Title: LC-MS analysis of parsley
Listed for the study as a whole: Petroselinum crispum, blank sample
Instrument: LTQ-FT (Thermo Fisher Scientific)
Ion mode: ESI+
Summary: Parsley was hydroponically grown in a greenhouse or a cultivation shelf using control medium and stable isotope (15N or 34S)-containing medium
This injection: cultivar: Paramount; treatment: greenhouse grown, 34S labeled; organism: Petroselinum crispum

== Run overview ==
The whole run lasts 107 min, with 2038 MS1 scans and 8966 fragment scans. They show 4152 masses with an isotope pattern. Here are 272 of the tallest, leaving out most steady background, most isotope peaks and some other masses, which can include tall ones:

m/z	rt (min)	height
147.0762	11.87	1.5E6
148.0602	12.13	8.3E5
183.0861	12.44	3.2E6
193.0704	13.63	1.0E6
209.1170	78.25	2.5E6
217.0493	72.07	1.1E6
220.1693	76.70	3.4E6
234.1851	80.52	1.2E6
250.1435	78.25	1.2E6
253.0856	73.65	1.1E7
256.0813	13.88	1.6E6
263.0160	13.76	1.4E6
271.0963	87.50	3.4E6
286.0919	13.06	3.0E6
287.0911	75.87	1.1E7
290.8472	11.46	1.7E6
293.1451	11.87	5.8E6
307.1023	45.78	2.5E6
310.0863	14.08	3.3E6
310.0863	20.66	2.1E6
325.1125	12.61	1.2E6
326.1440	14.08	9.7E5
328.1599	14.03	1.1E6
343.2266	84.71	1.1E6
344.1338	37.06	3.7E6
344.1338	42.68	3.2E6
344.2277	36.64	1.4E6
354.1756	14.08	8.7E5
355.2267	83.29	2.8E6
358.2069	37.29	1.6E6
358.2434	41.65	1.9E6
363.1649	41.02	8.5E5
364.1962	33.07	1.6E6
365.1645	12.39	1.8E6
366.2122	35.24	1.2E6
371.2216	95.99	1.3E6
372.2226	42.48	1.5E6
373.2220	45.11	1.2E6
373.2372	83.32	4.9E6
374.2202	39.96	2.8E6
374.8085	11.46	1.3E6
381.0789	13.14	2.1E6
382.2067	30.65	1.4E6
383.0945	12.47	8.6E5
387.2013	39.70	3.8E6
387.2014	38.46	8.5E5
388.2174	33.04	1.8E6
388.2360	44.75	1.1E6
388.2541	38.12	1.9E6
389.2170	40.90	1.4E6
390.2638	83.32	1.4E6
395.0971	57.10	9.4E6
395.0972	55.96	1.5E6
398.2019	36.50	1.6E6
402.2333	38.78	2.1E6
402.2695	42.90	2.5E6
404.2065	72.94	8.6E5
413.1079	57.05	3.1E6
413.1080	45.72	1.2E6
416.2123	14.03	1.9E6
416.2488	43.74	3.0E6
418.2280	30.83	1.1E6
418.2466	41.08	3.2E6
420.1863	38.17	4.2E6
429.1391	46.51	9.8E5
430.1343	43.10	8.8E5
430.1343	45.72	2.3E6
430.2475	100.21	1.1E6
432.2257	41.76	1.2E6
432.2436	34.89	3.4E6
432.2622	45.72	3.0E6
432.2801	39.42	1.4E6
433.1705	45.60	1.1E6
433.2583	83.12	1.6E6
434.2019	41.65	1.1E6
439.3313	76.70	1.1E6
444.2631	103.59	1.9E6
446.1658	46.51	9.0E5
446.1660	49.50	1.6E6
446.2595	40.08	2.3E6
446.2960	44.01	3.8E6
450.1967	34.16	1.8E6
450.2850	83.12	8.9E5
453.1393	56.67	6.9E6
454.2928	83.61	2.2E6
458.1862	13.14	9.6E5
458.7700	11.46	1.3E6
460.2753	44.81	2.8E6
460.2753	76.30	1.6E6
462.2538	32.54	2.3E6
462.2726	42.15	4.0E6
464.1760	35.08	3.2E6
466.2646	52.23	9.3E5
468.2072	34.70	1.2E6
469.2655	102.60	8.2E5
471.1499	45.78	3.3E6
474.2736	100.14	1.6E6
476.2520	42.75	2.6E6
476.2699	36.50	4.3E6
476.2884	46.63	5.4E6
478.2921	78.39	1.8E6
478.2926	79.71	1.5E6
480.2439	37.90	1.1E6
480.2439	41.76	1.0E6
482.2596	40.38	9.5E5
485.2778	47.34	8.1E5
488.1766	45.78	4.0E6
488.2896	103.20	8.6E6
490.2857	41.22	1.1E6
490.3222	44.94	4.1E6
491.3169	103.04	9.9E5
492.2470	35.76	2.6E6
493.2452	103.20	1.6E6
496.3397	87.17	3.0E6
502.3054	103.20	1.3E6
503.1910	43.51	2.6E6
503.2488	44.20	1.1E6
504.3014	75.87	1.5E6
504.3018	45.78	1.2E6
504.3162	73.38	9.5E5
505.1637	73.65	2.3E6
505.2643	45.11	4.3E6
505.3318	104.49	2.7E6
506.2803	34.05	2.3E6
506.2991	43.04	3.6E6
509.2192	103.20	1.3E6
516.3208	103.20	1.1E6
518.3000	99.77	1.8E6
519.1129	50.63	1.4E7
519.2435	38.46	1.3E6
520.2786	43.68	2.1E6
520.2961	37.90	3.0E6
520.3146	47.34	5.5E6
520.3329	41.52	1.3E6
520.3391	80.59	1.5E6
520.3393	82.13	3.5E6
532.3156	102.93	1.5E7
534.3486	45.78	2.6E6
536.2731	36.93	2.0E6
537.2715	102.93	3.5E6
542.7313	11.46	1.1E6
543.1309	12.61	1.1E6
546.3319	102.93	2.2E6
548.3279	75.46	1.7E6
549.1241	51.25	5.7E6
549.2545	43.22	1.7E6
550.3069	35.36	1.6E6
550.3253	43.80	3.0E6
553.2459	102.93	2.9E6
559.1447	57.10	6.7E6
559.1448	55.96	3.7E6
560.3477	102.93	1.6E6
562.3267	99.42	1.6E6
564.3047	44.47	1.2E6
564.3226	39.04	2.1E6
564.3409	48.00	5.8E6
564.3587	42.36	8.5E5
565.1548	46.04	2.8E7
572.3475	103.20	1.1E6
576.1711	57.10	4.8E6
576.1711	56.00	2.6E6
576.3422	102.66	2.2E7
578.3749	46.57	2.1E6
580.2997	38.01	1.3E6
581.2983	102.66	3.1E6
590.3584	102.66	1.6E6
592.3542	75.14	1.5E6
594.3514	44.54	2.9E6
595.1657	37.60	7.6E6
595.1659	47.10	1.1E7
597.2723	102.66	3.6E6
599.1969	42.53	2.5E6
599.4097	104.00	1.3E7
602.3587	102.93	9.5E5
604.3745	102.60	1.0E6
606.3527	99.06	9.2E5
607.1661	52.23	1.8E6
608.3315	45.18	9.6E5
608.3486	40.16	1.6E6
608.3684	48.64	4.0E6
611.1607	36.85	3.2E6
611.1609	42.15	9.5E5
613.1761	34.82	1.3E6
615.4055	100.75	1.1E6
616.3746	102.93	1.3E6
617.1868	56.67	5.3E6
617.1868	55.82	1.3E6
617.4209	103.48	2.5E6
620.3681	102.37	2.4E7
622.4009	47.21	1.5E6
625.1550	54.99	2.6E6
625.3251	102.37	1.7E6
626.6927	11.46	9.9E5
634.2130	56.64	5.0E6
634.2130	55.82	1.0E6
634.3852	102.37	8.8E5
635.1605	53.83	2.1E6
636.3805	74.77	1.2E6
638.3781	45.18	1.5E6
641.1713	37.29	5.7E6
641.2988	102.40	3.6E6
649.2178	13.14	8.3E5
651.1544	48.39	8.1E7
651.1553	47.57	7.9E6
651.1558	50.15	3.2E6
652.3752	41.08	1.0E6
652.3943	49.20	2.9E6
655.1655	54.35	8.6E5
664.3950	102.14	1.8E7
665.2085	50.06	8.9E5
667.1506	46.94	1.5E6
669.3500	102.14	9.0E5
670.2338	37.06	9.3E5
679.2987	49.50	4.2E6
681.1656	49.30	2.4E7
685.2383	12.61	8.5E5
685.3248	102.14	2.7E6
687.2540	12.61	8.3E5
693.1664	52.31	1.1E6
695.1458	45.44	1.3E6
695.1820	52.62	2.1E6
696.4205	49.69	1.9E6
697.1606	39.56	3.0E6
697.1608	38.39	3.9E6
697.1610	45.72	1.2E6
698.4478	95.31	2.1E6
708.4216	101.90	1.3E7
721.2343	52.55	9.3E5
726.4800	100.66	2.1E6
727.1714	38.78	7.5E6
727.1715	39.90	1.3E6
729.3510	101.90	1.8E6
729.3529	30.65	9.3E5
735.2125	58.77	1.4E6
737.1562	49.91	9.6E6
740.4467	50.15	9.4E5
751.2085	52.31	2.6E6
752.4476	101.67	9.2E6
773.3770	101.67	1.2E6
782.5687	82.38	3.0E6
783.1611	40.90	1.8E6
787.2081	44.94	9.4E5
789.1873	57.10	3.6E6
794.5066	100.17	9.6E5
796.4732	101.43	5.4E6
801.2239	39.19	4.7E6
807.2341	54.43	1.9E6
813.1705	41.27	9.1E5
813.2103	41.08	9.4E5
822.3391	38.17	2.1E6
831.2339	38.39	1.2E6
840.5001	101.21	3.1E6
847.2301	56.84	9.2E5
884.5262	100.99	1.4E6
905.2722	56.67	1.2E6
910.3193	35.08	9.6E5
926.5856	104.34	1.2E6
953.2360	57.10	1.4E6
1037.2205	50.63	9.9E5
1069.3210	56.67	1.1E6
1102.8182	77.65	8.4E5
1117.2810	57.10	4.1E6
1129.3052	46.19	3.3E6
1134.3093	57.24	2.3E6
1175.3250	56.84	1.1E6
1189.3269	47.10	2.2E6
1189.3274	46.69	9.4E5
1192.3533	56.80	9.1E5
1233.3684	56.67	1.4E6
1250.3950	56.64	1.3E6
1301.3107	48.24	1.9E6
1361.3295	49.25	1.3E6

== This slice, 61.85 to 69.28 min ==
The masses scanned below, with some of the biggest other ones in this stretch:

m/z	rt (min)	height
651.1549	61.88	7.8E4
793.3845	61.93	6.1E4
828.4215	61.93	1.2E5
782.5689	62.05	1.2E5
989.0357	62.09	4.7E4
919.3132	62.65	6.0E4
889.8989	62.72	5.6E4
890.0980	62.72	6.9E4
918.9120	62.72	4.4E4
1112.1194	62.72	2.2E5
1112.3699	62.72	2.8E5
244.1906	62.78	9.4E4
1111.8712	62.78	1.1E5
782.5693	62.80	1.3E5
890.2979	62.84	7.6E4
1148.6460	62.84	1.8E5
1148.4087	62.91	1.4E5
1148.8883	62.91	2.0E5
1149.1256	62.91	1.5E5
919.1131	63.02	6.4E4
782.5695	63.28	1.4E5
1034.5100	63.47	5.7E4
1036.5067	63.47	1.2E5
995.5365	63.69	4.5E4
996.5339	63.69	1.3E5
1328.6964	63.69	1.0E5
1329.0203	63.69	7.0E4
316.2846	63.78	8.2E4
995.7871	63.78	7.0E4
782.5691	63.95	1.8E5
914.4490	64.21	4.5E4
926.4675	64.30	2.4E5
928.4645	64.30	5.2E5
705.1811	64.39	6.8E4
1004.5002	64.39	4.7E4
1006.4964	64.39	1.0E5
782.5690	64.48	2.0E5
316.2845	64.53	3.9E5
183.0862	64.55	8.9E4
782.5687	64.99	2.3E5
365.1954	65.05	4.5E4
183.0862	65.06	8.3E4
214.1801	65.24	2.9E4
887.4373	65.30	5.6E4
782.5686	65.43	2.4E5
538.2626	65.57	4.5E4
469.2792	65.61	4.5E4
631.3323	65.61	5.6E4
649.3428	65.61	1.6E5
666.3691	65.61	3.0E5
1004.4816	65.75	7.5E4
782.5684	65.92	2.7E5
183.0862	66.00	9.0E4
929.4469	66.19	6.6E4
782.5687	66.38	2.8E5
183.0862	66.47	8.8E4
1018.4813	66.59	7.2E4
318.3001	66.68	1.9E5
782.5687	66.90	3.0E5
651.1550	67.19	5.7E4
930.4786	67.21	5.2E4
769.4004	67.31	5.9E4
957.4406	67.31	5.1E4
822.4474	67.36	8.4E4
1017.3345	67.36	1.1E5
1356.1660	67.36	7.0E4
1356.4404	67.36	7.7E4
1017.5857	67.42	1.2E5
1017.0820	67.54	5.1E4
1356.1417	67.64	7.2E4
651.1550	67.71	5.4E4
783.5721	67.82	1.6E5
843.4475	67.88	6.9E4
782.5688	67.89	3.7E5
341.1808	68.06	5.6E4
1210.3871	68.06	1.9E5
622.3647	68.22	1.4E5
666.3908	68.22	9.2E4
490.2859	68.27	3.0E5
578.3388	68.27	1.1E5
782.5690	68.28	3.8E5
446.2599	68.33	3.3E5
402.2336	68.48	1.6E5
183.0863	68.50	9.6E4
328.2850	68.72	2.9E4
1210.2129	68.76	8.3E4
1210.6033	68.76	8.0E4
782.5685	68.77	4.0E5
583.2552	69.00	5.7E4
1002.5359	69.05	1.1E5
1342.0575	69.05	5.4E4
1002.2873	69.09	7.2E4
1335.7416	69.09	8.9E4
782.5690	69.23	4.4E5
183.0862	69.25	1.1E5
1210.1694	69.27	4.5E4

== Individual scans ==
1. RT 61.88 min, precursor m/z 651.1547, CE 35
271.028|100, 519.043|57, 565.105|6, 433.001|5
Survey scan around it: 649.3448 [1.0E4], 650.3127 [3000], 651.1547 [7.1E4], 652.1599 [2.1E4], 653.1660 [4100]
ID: Candidate ion formulas, none certain: C23H32N4O16P+, score 0.17.

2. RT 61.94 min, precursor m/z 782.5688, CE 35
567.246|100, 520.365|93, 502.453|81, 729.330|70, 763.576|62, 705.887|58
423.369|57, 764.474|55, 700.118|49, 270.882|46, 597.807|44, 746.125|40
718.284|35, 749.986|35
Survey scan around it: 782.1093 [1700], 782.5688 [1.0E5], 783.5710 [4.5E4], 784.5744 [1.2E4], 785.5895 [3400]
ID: Ion formula probably C44H81NO8P+. Much of the strong signal is not assigned to this ion.

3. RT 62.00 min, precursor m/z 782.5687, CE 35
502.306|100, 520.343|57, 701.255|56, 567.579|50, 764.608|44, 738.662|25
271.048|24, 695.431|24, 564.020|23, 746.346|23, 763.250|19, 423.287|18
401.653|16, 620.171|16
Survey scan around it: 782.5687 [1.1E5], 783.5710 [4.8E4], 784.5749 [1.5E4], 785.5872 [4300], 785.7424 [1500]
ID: Probably PC 36:4, C44H80NO8P, as [M+H]+. Much of the strong signal is not assigned to this ion.

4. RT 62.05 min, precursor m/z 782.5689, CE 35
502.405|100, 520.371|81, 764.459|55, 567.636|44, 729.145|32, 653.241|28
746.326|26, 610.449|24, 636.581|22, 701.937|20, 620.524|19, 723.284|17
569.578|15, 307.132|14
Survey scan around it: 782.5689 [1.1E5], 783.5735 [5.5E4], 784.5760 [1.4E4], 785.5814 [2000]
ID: Ion formula probably C44H81NO8P+.

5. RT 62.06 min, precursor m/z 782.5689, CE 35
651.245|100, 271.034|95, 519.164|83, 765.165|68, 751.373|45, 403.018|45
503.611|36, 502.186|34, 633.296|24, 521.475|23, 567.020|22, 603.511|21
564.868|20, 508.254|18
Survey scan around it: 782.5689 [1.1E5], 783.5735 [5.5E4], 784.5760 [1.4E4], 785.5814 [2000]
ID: Ion formula probably C44H81NO8P+. Much of the strong signal is not assigned to this ion.

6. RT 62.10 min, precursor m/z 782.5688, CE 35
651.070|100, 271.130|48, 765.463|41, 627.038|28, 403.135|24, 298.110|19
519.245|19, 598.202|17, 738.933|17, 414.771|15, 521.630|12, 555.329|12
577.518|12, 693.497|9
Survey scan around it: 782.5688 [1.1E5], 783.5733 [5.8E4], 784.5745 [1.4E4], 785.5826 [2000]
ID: Ion formula probably C44H81NO8P+. Much of the strong signal is not assigned to this ion.

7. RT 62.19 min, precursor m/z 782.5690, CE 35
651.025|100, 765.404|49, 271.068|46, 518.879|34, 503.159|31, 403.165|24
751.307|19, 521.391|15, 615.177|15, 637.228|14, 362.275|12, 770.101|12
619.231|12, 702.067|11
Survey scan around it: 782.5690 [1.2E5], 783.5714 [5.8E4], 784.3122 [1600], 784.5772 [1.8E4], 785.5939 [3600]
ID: Ion formula probably C44H81NO8P+. Much of the strong signal is not assigned to this ion.

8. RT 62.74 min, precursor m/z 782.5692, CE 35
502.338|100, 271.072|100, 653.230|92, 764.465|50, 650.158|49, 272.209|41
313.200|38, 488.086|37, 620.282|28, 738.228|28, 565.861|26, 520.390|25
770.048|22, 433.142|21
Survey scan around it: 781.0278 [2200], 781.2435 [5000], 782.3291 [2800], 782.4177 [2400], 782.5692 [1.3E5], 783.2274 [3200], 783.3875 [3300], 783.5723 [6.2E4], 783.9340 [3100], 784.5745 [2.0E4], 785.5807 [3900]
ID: Ion formula probably C44H81NO8P+. Much of the strong signal is not assigned to this ion.

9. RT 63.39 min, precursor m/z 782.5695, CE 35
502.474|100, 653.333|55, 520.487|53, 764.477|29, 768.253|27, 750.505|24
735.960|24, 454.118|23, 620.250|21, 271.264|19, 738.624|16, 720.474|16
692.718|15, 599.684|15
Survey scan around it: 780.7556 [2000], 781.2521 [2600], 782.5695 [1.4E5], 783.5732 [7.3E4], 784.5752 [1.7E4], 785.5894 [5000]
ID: Tentatively the lipid PC 36:4 (C44H80NO8P, [M+H]+). Much of the strong signal is not assigned to this ion.

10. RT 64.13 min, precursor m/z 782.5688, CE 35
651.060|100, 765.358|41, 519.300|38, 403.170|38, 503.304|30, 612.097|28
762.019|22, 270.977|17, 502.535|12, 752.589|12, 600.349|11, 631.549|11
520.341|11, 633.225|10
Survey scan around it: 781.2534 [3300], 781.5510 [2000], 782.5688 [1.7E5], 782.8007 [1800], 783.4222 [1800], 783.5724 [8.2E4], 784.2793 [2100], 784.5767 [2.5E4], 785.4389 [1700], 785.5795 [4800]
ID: Ion formula probably C44H81NO8P+. Much of the strong signal is not assigned to this ion.

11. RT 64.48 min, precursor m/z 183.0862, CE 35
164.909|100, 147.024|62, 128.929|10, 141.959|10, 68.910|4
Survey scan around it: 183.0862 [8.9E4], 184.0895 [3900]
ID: Ion formula probably C6H15O6+. Much of the strong signal is not assigned to this ion.

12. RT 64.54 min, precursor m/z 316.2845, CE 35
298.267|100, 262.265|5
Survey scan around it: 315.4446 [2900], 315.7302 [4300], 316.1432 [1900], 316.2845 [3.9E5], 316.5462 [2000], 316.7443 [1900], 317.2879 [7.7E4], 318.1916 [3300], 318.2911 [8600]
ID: Ion formula probably C18H38NO3+. Much of the strong signal is not assigned to this ion.

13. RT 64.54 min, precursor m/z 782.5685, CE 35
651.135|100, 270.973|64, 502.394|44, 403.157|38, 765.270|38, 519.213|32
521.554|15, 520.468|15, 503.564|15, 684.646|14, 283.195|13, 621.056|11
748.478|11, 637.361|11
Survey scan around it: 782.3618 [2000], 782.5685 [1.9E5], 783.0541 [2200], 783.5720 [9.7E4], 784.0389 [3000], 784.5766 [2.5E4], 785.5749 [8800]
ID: Ion formula probably C44H81NO8P+. A better scan would help confirm this. Much of the strong signal is not assigned to this ion.

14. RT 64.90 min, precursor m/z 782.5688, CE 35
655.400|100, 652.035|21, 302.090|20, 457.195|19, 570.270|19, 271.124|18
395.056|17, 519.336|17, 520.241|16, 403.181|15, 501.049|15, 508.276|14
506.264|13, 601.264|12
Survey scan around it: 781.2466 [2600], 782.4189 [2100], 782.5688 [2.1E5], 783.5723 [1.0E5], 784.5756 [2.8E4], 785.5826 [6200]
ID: Ion formula probably C44H81NO8P+. Much of the strong signal is not assigned to this ion.

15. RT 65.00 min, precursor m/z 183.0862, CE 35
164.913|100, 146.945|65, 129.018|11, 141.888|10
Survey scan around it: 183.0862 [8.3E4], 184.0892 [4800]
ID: Ion formula probably C6H15O6+. A better scan would help confirm this. Much of the strong signal is not assigned to this ion.

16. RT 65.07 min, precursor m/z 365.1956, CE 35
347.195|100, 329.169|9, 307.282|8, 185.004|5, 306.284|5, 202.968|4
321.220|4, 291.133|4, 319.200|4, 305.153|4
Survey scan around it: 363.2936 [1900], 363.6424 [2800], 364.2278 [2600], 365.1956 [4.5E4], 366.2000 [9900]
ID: Ion formula probably C20H29O6+. Much of the strong signal is not assigned to this ion.

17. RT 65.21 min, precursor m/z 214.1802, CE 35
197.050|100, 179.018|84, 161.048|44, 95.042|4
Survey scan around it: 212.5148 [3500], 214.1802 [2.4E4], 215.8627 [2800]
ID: Ion formula probably C12H24NO2+. Much of the strong signal is not assigned to this ion.

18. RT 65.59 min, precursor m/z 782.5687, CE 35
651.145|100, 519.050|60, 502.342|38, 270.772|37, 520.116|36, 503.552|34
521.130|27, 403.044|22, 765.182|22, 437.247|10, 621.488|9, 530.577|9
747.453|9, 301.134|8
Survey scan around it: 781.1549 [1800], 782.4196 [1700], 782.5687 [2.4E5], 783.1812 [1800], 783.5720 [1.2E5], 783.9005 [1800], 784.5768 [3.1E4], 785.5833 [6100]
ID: Ion formula probably C44H81NO8P+. Much of the strong signal is not assigned to this ion.

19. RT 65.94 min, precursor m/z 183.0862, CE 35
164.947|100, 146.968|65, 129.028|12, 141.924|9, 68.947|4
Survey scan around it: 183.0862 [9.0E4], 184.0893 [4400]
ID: Ion formula probably C6H15O6+. A better scan would help confirm this. Much of the strong signal is not assigned to this ion.

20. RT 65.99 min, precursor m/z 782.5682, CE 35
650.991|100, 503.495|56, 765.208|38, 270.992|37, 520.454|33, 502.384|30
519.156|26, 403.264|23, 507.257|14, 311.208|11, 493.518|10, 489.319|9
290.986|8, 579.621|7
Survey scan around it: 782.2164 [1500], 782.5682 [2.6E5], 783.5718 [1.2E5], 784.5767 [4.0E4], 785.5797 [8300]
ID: Ion formula probably C44H81NO8P+. A better scan would help confirm this. Much of the strong signal is not assigned to this ion.

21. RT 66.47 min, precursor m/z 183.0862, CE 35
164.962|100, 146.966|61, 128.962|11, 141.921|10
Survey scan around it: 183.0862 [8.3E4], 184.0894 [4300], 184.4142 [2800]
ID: Ion formula probably C6H15O6+. A better scan would help confirm this. Much of the strong signal is not assigned to this ion.

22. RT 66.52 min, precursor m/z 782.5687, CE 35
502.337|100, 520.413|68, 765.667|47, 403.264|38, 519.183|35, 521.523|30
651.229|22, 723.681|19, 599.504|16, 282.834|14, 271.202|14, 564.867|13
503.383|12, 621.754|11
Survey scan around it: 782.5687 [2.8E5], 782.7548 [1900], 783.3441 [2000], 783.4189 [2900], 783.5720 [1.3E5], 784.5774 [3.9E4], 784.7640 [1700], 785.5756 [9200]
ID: Ion formula probably C44H81NO8P+.

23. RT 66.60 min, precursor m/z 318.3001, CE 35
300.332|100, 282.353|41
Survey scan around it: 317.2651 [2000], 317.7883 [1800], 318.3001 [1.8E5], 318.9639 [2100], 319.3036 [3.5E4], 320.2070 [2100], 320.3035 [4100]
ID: Ion formula probably C18H40NO3+. Much of the strong signal is not assigned to this ion.

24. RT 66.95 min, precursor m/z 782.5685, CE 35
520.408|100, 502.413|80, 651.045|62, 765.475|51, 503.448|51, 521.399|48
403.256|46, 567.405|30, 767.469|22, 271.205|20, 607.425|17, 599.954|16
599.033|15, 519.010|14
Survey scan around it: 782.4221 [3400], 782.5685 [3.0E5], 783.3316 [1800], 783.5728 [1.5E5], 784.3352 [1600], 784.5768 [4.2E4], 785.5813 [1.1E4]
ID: Ion formula probably C44H81NO8P+. A better scan would help confirm this.

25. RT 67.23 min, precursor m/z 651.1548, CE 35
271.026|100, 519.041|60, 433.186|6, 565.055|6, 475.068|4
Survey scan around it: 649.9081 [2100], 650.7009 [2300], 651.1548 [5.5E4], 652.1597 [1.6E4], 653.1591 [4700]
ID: The ion is C29H31O17+. A better scan would help confirm this.

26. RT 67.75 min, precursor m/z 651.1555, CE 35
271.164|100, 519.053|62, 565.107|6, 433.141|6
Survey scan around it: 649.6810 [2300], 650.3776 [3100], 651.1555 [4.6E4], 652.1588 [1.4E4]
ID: The ion is C29H31O17+. A better scan would help confirm this. Much of the strong signal is not assigned to this ion.

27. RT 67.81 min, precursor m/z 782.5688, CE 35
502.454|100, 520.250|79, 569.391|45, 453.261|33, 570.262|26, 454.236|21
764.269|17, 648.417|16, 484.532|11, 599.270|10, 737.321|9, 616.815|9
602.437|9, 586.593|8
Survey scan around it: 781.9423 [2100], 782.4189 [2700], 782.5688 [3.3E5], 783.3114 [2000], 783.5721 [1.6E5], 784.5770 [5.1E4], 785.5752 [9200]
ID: Probably PC 36:4, C44H80NO8P, as [M+H]+.

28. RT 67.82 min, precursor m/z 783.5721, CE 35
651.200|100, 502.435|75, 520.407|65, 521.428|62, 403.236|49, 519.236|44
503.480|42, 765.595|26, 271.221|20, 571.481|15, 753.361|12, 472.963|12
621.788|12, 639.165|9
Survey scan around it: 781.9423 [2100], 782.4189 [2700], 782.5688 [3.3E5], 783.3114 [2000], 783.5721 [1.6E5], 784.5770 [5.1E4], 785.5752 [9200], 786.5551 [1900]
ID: Ion formula probably C44H81NO8P+. The selected precursor is its M+1 isotope peak.

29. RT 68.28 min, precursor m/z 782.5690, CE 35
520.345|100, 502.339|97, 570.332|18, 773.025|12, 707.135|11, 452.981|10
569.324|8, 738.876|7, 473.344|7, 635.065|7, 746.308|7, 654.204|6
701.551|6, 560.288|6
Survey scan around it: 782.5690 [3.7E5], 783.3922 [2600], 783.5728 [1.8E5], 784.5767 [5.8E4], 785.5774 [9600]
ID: Ion formula probably C44H81NO8P+.

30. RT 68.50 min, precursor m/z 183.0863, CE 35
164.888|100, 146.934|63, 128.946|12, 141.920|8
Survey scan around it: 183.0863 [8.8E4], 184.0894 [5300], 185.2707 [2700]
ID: Ion formula probably C6H15O6+. A better scan would help confirm this. Much of the strong signal is not assigned to this ion.

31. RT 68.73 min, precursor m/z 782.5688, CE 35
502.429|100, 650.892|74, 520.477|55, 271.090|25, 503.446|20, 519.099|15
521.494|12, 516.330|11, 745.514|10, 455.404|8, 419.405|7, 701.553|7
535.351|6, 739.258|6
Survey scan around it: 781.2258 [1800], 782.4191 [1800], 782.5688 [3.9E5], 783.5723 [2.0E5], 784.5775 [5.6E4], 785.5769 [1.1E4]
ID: Ion formula probably C44H81NO8P+. Confidence 0.90. Class: Glycerophospholipids.
Peak assignments:
  521.494 = C34H65O3+
  503.446 = C33H59O3+

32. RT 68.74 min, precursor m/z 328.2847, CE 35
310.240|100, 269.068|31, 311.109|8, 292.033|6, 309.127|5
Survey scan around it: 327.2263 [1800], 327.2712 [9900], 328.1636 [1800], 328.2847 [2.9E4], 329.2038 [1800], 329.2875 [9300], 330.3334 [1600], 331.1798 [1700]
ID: Ion formula probably C19H38NO3+. A better scan would help confirm this. Much of the strong signal is not assigned to this ion.

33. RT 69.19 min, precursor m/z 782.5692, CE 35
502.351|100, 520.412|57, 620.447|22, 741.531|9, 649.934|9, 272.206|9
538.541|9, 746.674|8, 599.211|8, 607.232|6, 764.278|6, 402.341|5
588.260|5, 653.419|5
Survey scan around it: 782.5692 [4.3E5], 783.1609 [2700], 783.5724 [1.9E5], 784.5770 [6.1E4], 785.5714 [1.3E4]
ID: Probably PC 36:4, C44H80NO8P, as [M+H]+. Confidence 0.74.
Peak assignments:
  653.419 = C36H62O8P+
  520.412 = C28H59NO5P+

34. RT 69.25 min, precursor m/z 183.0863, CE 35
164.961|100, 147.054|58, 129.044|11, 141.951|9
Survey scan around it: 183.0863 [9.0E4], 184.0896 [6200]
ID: Ion formula probably C6H15O6+. A better scan would help confirm this. Much of the strong signal is not assigned to this ion.

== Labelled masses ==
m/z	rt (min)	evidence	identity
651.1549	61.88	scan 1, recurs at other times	unknown (perhaps background, or a peak's tail)
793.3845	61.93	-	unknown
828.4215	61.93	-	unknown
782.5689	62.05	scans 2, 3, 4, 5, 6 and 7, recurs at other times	likely PC 36:4, C44H80NO8P [M+H]+ (the spectrum may be mixed) (perhaps background, or a peak's tail)
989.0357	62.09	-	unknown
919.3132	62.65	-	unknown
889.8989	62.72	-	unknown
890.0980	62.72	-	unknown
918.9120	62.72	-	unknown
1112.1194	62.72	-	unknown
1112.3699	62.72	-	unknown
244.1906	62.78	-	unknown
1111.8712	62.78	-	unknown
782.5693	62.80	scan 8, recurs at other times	tentatively C44H81NO8P+ (the spectrum may be mixed) (perhaps background, or a peak's tail)
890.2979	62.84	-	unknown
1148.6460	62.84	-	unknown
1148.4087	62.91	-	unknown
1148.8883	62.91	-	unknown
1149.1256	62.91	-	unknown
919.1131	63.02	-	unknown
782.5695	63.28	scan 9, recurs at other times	tentatively PC 36:4, C44H80NO8P [M+H]+ (the spectrum may be mixed) (perhaps background, or a peak's tail)
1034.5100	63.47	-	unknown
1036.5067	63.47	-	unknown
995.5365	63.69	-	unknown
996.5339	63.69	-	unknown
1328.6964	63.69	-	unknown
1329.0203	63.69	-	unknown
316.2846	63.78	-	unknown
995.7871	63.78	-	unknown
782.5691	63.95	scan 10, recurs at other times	tentatively C44H81NO8P+ (the spectrum may be mixed) (perhaps background, or a peak's tail)
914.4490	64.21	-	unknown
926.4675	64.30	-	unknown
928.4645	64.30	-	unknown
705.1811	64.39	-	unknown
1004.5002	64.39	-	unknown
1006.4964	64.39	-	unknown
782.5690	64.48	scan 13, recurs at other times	tentatively C44H81NO8P+ (the spectrum may be mixed) (perhaps background, or a peak's tail)
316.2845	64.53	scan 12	tentatively C18H38NO3+ (the spectrum may be mixed)
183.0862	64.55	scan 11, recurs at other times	tentatively C6H15O6+ (the spectrum may be mixed) (perhaps background, or a peak's tail)
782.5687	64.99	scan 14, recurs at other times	tentatively C44H81NO8P+ (the spectrum may be mixed) (perhaps background, or a peak's tail)
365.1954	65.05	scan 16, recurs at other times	tentatively C20H29O6+ (the spectrum may be mixed) (perhaps background, or a peak's tail)
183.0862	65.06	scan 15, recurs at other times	tentatively C6H15O6+ (the spectrum may be mixed) (perhaps background, or a peak's tail)
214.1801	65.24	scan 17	tentatively C12H24NO2+ (the spectrum may be mixed)
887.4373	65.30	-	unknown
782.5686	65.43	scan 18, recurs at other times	tentatively C44H81NO8P+ (the spectrum may be mixed) (perhaps background, or a peak's tail)
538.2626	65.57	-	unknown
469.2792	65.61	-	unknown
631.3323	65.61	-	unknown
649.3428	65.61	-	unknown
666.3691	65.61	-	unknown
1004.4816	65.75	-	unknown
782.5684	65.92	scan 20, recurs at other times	tentatively C44H81NO8P+ (the spectrum may be mixed) (perhaps background, or a peak's tail)
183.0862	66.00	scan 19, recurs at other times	tentatively C6H15O6+ (the spectrum may be mixed) (perhaps background, or a peak's tail)
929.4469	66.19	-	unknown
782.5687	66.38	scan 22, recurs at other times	tentatively C44H81NO8P+ (perhaps background, or a peak's tail)
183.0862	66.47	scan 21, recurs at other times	tentatively C6H15O6+ (the spectrum may be mixed) (perhaps background, or a peak's tail)
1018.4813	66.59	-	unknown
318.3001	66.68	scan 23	tentatively C18H40NO3+ (the spectrum may be mixed)
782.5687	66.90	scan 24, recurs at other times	tentatively C44H81NO8P+ (perhaps background, or a peak's tail)
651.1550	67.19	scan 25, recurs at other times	probably C29H31O17+ (perhaps background, or a peak's tail)
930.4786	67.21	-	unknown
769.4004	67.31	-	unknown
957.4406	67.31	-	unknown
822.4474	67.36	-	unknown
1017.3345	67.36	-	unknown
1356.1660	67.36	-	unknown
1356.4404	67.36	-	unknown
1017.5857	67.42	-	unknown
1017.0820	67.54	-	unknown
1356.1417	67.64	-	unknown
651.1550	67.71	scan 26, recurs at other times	probably C29H31O17+ (the spectrum may be mixed) (perhaps background, or a peak's tail)
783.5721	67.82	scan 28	perhaps an isotope peak of C44H81NO8P+
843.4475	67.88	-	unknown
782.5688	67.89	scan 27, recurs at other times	likely PC 36:4, C44H80NO8P [M+H]+ (perhaps background, or a peak's tail)
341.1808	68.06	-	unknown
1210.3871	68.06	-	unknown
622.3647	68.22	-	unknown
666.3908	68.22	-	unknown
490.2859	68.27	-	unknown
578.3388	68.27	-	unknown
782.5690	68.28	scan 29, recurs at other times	tentatively C44H81NO8P+ (perhaps background, or a peak's tail)
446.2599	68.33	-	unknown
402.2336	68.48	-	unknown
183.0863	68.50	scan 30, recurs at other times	tentatively C6H15O6+ (the spectrum may be mixed) (perhaps background, or a peak's tail)
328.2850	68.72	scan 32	tentatively C19H38NO3+ (the spectrum may be mixed)
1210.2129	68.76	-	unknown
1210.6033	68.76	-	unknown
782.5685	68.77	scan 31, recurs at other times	tentatively C44H81NO8P+ (perhaps background, or a peak's tail)
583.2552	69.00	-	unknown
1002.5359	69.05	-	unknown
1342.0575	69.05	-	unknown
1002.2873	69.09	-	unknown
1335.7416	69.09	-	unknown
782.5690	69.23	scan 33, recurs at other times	likely PC 36:4, C44H80NO8P [M+H]+ (perhaps background, or a peak's tail)
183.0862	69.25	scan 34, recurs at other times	tentatively C6H15O6+ (the spectrum may be mixed) (perhaps background, or a peak's tail)
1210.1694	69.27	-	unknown